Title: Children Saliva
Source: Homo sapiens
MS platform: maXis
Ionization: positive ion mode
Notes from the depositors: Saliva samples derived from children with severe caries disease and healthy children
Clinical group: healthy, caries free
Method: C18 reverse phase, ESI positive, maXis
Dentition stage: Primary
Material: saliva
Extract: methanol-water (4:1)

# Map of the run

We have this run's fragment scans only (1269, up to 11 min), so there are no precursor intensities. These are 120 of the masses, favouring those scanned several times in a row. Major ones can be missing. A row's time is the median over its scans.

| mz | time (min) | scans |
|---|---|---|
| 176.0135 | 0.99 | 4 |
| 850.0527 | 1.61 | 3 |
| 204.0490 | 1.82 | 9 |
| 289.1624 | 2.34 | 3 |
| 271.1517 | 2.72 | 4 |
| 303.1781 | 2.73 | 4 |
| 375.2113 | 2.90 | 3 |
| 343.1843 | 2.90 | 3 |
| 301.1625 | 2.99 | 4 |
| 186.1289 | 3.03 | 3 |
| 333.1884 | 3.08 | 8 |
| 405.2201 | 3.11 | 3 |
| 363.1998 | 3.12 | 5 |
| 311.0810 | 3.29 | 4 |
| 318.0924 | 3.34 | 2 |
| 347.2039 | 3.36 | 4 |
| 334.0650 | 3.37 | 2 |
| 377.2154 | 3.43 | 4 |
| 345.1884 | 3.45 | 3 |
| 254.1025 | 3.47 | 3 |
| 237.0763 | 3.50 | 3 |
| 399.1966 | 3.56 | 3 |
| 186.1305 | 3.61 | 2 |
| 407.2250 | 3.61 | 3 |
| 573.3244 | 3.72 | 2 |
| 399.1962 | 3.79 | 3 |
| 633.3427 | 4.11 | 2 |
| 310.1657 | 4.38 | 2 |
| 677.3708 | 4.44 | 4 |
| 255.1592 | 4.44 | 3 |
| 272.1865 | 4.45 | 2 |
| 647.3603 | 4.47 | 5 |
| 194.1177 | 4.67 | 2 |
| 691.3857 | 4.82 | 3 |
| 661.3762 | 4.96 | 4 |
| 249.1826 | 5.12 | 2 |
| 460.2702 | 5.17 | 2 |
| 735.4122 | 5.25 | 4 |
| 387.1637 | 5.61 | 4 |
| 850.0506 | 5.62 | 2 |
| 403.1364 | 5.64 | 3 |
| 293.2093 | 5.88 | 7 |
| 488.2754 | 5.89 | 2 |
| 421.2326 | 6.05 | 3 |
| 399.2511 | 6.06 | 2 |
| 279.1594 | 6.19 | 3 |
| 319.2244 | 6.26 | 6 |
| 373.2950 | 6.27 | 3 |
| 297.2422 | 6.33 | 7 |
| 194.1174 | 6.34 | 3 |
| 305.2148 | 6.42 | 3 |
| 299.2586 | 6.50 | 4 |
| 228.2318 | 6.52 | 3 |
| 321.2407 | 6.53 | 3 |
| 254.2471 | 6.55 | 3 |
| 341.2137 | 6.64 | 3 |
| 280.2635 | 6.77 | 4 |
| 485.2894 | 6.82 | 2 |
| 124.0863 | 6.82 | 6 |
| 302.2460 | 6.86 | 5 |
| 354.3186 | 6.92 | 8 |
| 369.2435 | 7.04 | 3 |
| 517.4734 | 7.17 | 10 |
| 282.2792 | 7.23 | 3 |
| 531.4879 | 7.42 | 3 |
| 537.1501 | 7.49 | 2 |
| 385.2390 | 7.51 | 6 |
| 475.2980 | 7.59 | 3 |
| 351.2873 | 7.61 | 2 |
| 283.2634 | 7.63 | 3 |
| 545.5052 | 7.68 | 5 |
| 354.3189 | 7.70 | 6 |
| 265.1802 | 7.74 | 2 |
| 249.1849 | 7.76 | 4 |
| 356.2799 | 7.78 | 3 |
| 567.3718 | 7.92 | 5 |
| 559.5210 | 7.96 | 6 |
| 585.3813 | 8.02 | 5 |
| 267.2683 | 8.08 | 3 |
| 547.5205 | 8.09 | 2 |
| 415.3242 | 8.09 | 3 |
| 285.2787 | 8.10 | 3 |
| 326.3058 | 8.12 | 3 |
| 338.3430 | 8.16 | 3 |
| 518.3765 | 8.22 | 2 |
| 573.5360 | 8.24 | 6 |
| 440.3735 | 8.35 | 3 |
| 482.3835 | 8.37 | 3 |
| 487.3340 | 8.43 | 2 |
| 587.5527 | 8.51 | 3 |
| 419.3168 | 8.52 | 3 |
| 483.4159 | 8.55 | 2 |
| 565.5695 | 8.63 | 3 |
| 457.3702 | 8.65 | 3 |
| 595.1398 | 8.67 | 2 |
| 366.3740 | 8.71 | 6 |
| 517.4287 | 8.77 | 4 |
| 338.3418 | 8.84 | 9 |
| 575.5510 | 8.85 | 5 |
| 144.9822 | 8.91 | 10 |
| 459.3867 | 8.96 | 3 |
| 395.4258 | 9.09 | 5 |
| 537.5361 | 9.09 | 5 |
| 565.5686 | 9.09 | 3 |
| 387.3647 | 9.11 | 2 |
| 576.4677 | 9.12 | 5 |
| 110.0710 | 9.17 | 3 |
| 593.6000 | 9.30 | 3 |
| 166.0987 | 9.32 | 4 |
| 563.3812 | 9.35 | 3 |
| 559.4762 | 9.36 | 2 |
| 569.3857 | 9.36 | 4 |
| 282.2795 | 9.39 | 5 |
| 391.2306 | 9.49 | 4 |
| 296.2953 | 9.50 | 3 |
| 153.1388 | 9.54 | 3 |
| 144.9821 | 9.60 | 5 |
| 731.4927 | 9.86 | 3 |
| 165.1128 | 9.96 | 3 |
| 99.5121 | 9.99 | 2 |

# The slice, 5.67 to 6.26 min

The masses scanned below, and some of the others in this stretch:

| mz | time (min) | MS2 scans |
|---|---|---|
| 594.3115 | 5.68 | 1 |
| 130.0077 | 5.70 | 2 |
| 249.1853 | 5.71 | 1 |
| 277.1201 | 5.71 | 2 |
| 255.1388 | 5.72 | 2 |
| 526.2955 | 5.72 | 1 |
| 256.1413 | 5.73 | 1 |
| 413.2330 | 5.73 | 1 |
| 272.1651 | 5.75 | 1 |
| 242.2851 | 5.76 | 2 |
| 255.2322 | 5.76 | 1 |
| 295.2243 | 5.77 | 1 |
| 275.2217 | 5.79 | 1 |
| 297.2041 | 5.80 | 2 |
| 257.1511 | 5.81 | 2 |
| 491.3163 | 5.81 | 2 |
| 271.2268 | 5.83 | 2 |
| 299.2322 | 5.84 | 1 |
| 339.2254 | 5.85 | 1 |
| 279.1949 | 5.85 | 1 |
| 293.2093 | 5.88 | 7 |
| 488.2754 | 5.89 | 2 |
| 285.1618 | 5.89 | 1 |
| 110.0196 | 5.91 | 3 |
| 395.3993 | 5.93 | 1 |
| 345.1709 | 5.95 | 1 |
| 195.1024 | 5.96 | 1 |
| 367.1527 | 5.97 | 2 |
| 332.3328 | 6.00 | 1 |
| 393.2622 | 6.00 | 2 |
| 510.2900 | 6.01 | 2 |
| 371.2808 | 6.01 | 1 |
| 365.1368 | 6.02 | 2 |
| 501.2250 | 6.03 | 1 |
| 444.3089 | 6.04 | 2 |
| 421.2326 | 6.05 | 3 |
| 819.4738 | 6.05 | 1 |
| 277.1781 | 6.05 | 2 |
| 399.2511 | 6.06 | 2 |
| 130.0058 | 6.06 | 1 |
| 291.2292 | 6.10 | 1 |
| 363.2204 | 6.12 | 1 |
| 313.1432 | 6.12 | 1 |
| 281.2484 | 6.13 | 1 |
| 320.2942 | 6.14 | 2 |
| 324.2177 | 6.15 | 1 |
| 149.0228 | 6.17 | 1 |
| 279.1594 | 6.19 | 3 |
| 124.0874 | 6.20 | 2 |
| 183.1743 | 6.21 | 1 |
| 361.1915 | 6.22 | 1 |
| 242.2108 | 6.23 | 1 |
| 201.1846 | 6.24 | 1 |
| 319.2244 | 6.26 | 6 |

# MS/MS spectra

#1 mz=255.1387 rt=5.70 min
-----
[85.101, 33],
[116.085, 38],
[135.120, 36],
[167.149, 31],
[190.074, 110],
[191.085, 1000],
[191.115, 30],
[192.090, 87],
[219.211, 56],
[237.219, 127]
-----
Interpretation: Likely formula C17H18O2 ([M+H]+, ion C17H19O2+). This scan alone may not settle the call.
Candidates for C17H18O2 [M+H]+, with the chance of each:
9,9-bis(methoxymethyl)fluorene, COCC1(COC)c2ccccc2-c2ccccc21 0.21
1,2-dimethoxy-4-[2-(4-methylphenyl)ethenyl]benzene, COc1ccc(C=Cc2ccc(C)cc2)cc1OC 0.03
not listed 0.76
Peak assignments:
191.085 C15H11+

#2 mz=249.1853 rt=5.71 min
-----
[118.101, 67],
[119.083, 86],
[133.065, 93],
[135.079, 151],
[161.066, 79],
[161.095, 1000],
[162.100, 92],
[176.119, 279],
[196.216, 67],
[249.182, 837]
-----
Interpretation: Ranked ion formulas (unconfirmed): C16H25O2+, score 0.79. If C16H25O2+: assigned product ions: 161.095 C11H13O+, 135.079 C9H11O+, 133.065 C9H9O+. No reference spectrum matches.

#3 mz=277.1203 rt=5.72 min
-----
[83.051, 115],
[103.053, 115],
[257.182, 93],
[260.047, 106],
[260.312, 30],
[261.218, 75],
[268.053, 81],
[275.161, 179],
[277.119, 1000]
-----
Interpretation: Comes out with scan 1, and together they fit one molecule, C17H18O2, as [M+H]+ there and [M+Na]+ here. The ion is then C17H18NaO2+.

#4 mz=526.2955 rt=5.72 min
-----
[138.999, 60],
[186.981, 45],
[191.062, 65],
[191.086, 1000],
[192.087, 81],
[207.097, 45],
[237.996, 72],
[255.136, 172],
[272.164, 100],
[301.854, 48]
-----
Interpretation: Comes out with scan 1, and together they fit one molecule, C17H18O2, as [M+H]+ there and [2M+NH4]+ here. That would make the ion C34H40NO4+.
Peak assignments:
272.164 C17H22NO2+
255.136 C17H19O2+
191.086 C15H11+

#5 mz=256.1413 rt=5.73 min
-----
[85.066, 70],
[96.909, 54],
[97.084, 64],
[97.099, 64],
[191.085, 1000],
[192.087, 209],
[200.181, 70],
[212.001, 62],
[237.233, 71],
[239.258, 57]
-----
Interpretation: Ion formula probably C17H19O2+. What was isolated is the M+1 isotope of that ion.

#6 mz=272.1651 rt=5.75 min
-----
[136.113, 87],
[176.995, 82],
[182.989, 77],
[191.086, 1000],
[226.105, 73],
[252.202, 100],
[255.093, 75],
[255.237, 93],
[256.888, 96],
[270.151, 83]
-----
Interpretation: Elutes with scan 1, and the two masses fit one molecule, C17H18O2, as [M+H]+ there and [M+NH4]+ here. So this ion is probably C17H22NO2+.
Peak assignments:
191.086 C15H11+
136.113 C9H14N+ loss of C8H8O2

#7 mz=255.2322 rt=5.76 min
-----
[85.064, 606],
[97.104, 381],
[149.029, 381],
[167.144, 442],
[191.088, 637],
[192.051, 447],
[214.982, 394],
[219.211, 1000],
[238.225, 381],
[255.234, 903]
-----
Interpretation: Ion formula probably C16H31O2+. Some main peaks are unassigned, so the spectrum may be mixed.

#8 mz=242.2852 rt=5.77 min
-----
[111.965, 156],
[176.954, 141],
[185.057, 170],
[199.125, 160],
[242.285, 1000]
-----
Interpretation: Ion formula probably C16H36N+.

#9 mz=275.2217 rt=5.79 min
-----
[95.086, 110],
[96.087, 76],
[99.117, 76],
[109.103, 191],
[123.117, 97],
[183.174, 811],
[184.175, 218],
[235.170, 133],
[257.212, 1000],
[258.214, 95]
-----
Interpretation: A weak lead: MG 12:0, C15H30O4, [M+H]+. This scan alone may not settle the call.
Peak assignments:
257.212 C15H29O3+ loss of H2O
183.174 C12H23O+ loss of C3H8O3
123.117 C9H15+
99.117 C7H15+ loss of C8H16O4
95.086 C7H11+

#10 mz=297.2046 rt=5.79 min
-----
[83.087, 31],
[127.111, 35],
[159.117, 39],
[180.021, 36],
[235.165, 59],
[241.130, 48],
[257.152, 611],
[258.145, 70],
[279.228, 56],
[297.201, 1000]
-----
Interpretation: Comes out with scan 9, and the two masses fit one molecule, C15H30O4, as [M+H]+ there and [M+Na]+ here. So this ion is probably C15H30NaO4+.

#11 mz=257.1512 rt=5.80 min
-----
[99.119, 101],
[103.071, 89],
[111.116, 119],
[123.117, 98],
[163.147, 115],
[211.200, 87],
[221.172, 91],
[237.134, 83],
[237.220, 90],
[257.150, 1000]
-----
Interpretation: Ion formula probably C15H22NaO2+. Another ion of the same compound would help confirm this.

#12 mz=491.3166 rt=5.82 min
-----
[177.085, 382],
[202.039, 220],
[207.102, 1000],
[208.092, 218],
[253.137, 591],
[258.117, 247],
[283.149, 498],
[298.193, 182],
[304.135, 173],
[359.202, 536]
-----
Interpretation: Ion formula probably C30H44NaO4+. This scan alone may not settle the call. Some main peaks are unassigned, so the spectrum may be mixed.

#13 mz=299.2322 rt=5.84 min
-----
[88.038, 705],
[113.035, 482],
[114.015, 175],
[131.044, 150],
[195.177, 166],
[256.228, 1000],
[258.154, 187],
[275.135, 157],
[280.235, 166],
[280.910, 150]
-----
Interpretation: Small ions: 88.038 C3H6NO2+. Ranked ion formulas (unconfirmed): C16H31N2O3+, score 0.17. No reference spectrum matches.

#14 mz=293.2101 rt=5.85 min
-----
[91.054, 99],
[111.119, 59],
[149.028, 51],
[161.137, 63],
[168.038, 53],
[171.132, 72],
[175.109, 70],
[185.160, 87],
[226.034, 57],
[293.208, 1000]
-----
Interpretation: Ion formula probably C16H30NaO3+. Another ion of the same compound would help confirm this.

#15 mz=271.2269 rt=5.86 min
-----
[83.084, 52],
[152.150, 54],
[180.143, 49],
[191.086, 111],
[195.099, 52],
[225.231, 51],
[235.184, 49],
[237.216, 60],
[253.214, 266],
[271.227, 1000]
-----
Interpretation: Ion formula probably C16H31O3+.

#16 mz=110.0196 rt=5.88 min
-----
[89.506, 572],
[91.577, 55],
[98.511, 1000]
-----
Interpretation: Likely inorganic or metal-containing ion. This scan alone may not settle the call.

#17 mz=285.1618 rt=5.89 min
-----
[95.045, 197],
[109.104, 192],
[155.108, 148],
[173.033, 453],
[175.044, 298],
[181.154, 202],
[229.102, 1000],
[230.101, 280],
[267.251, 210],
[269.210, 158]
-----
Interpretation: Ion formula probably C15H26O3P+. This scan alone may not settle the call. Some main peaks are unassigned, so the spectrum may be mixed.

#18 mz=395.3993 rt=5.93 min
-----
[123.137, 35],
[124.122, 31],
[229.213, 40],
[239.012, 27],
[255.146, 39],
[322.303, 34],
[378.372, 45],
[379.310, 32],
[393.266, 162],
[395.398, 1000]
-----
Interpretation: Composition C25H51N2O+; not identified further. This scan alone may not settle the call.

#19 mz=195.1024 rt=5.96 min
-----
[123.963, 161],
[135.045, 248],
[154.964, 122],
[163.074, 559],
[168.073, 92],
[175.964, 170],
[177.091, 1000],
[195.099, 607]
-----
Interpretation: Mass differences fit H2O to 177.091. Ranked ion formulas (unconfirmed): C11H15O3+, score 0.93. The first would be C11H14O3 as [M+H]+. If C11H15O3+: peaks explained: 177.091 C11H13O2+, 163.074 C10H11O2+. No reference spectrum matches.

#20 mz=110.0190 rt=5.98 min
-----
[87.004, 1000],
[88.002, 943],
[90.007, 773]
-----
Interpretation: Likely inorganic or metal-containing ion. This scan alone may not settle the call.

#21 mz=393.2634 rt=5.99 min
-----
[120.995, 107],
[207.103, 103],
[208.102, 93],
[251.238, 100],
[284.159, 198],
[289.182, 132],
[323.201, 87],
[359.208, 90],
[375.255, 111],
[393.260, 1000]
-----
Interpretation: Ion formula probably C21H38NaO5+. Another ion of the same compound would help confirm this.

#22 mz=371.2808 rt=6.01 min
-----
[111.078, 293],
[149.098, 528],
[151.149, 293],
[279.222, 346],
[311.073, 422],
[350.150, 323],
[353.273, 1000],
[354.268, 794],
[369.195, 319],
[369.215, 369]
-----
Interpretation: Ion formula probably C21H39O5+. This scan alone may not settle the call. Some main peaks are unassigned, so the spectrum may be mixed.

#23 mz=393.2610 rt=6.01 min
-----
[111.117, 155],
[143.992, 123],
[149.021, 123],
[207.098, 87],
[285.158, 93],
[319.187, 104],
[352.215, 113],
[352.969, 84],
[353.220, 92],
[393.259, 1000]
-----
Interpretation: Ion formula probably C21H38NaO5+. Another ion of the same compound would help confirm this.

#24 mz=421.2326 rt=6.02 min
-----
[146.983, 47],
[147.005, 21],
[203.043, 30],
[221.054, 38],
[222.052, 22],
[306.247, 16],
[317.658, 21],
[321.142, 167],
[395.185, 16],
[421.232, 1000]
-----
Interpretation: Tri(butoxyethyl)phosphate, CCCCOCCOP(=O)(OCCOCCCC)OCCOCCCC or a close isomer (C18H39O7P, [M+Na]+).
Candidates for C18H39O7P [M+Na]+, with the chance of each:
Tri(butoxyethyl)phosphate, CCCCOCCOP(=O)(OCCOCCCC)OCCOCCCC 0.58
not listed 0.42
Peak assignments:
421.232 C18H39NaO7P+ (precursor)
321.142 C12H27NaO6P+ loss of C6H12O
221.054 C6H15NaO5P+

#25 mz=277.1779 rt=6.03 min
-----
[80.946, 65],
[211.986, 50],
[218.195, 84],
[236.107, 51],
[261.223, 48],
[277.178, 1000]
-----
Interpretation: Ion formula probably C17H25O3+. This scan alone may not settle the call.

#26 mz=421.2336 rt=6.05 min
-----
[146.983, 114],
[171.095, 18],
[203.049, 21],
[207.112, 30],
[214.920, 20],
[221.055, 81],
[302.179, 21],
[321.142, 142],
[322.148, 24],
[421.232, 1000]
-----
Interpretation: Ion formula probably C18H39NaO7P+. This scan alone may not settle the call.

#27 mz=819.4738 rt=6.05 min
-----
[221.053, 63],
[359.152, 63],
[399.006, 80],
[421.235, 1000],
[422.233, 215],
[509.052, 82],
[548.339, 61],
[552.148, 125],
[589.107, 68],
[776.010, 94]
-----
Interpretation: Elutes with scan 24, and together they fit one molecule, C18H39O7P, as [M+Na]+ there and [2M+Na]+ here. [2M+Na]+ of C18H39O7P; probably Tri(butoxyethyl)phosphate, CCCCOCCOP(=O)(OCCOCCCC)OCCOCCCC or a near isomer. Another ion of the same compound would help confirm this.

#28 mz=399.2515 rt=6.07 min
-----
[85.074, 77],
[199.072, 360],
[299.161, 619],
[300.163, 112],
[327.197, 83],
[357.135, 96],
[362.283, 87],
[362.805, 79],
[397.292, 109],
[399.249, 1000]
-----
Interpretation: Comes out with scan 24, and the two masses fit one molecule, C18H39O7P, as [M+Na]+ there and [M+H]+ here. Tentatively Tri(butoxyethyl)phosphate, CCCCOC(C)OP(=O)(OC(C)OCCCC)OC(C)OCCCC or a related isomer (C18H39O7P, [M+H]+).

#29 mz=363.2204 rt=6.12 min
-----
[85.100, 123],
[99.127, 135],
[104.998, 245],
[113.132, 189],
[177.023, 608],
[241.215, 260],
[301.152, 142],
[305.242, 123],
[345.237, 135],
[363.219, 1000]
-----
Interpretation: Ion formula probably C18H35O5S+. This scan alone may not settle the call.

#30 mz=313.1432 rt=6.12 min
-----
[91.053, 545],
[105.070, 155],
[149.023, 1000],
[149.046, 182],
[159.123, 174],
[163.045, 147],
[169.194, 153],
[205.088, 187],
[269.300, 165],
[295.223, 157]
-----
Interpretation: Tentatively Benzyl butyl phthalate, CCCCOC(=O)c1ccccc1C(=O)OCc1ccccc1 or a related isomer (C19H20O4, [M+H]+). Some main peaks are unassigned, so the spectrum may be mixed.

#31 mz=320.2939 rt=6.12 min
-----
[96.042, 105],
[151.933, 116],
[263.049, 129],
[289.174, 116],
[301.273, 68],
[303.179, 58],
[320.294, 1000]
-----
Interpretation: Ion formula probably C21H38NO+. This scan alone may not settle the call.

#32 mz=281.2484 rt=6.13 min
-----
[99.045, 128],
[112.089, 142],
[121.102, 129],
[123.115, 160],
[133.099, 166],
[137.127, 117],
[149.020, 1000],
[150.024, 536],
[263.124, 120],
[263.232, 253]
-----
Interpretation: Ion formula probably C18H33O2+. Some main peaks are unassigned, so the spectrum may be mixed.

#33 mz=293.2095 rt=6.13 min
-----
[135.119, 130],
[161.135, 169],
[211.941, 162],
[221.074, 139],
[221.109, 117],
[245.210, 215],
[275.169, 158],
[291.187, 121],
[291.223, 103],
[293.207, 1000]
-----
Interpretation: Ion formula probably C16H30NaO3+. Another ion of the same compound would help confirm this.

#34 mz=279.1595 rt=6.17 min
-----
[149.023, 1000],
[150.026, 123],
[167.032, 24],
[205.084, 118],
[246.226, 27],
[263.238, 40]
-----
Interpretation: Likely formula C16H22O4 ([M+H]+, ion C16H23O4+). Likely class: Benzene and substituted derivatives.
Candidates for C16H22O4 [M+H]+, with the chance of each:
Dibutyl phthalate, CCCCOC(=O)c1ccccc1C(=O)OCCCC 0.11
not listed 0.89
Peak assignments:
149.023 C8H5O3+ loss of C8H18O

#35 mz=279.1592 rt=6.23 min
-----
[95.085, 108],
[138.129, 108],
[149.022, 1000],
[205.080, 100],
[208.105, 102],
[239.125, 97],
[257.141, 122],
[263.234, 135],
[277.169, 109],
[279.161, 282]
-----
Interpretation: Likely formula C16H22O4 ([M+H]+, ion C16H23O4+). Likely class: Benzene and substituted derivatives.
Candidates for C16H22O4 [M+H]+, with the chance of each:
Dibutyl phthalate, CCCCOC(=O)c1ccccc1C(=O)OCCCC 0.29
not listed 0.71
Peak assignments:
279.161 C16H23O4+ (precursor)
149.022 C8H5O3+ loss of C8H18O
95.085 C7H11+ loss of C9H12O4

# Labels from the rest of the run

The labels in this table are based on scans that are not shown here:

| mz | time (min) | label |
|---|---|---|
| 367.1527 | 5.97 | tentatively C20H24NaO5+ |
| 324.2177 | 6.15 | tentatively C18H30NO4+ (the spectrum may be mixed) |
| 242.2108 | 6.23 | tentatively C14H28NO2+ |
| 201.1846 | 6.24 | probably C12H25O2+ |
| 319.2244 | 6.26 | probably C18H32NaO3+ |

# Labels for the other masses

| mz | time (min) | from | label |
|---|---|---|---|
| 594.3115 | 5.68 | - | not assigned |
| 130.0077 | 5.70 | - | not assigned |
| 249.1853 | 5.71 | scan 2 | not assigned |
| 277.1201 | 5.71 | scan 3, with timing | probably [M+Na]+ of the molecule that gives 255.1388 (C17H18O2) |
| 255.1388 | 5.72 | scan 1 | probably C17H18O2 [M+H]+ |
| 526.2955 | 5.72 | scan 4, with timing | probably [2M+NH4]+ of the molecule that gives 255.1388 (C17H18O2) |
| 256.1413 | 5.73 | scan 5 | perhaps an isotope peak of C17H19O2+ |
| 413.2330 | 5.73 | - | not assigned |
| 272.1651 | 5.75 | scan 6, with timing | probably [M+NH4]+ of the molecule that gives 255.1388 (C17H18O2) |
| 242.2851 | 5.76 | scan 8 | tentatively C16H36N+ |
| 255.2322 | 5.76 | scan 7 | tentatively C16H31O2+ (the spectrum may be mixed) |
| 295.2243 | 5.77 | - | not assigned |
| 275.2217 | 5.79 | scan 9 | tentatively MG 12:0, C15H30O4 [M+H]+ |
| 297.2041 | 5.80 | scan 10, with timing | probably [M+Na]+ of the molecule that gives 275.2217 (tentatively MG 12:0) |
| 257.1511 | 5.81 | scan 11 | tentatively C15H22NaO2+ |
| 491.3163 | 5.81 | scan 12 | tentatively C30H44NaO4+ (the spectrum may be mixed) |
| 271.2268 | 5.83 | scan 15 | tentatively C16H31O3+ |
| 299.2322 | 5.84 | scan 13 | not assigned |
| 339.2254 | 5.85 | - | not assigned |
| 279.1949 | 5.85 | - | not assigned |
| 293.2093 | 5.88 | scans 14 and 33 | tentatively C16H30NaO3+ |
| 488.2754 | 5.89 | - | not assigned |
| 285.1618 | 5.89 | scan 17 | tentatively C15H26O3P+ (the spectrum may be mixed) |
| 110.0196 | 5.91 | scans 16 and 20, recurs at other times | probably an inorganic or metal-containing ion (perhaps background, or a peak's tail) |
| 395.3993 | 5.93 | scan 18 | probably C25H51N2O+ |
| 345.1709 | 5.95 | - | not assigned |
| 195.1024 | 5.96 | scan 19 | not assigned |
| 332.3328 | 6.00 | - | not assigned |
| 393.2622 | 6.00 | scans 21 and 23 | tentatively C21H38NaO5+ |
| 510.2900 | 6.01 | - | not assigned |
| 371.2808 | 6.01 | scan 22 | tentatively C21H39O5+ (the spectrum may be mixed) |
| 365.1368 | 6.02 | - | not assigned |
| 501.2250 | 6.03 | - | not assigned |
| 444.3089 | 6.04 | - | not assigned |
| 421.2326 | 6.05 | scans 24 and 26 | Tri(butoxyethyl)phosphate or an isomer, C18H39O7P [M+Na]+, usually a lab contaminant |
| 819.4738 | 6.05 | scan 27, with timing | probably [2M+Na]+ of the molecule that gives 421.2326 (Tri(butoxyethyl)phosphate or an isomer), usually a lab contaminant |
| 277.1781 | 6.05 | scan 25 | tentatively C17H25O3+ |
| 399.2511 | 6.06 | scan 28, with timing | probably [M+H]+ of the molecule that gives 421.2326 (Tri(butoxyethyl)phosphate or an isomer), usually a lab contaminant |
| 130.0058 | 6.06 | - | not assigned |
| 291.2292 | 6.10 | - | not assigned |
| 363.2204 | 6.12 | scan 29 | tentatively C18H35O5S+ |
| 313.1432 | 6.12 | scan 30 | tentatively Benzyl butyl phthalate or an isomer, C19H20O4 [M+H]+ (the spectrum may be mixed), usually a lab contaminant |
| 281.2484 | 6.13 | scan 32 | tentatively C18H33O2+ (the spectrum may be mixed) |
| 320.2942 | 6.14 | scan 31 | tentatively C21H38NO+ |
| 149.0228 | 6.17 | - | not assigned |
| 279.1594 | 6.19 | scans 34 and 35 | probably C16H22O4 [M+H]+ |
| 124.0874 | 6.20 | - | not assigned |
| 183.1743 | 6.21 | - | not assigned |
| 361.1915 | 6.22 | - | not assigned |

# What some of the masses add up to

- At 5.72 min, 4 masses probably come from one molecule, C17H18O2: 255.1388 [M+H]+, 277.1201 [M+Na]+, 272.1651 [M+NH4]+ and 526.2955 [2M+NH4]+.
- At 5.79 min, 2 masses probably come from one molecule, tentatively MG 12:0 (C15H30O4): 275.2217 [M+H]+ and 297.2041 [M+Na]+.
- At 6.05 min, 3 masses probably come from one molecule, Tri(butoxyethyl)phosphate or an isomer (C18H39O7P), usually a lab contaminant: 421.2326 [M+Na]+, 399.2511 [M+H]+ and 819.4738 [2M+Na]+.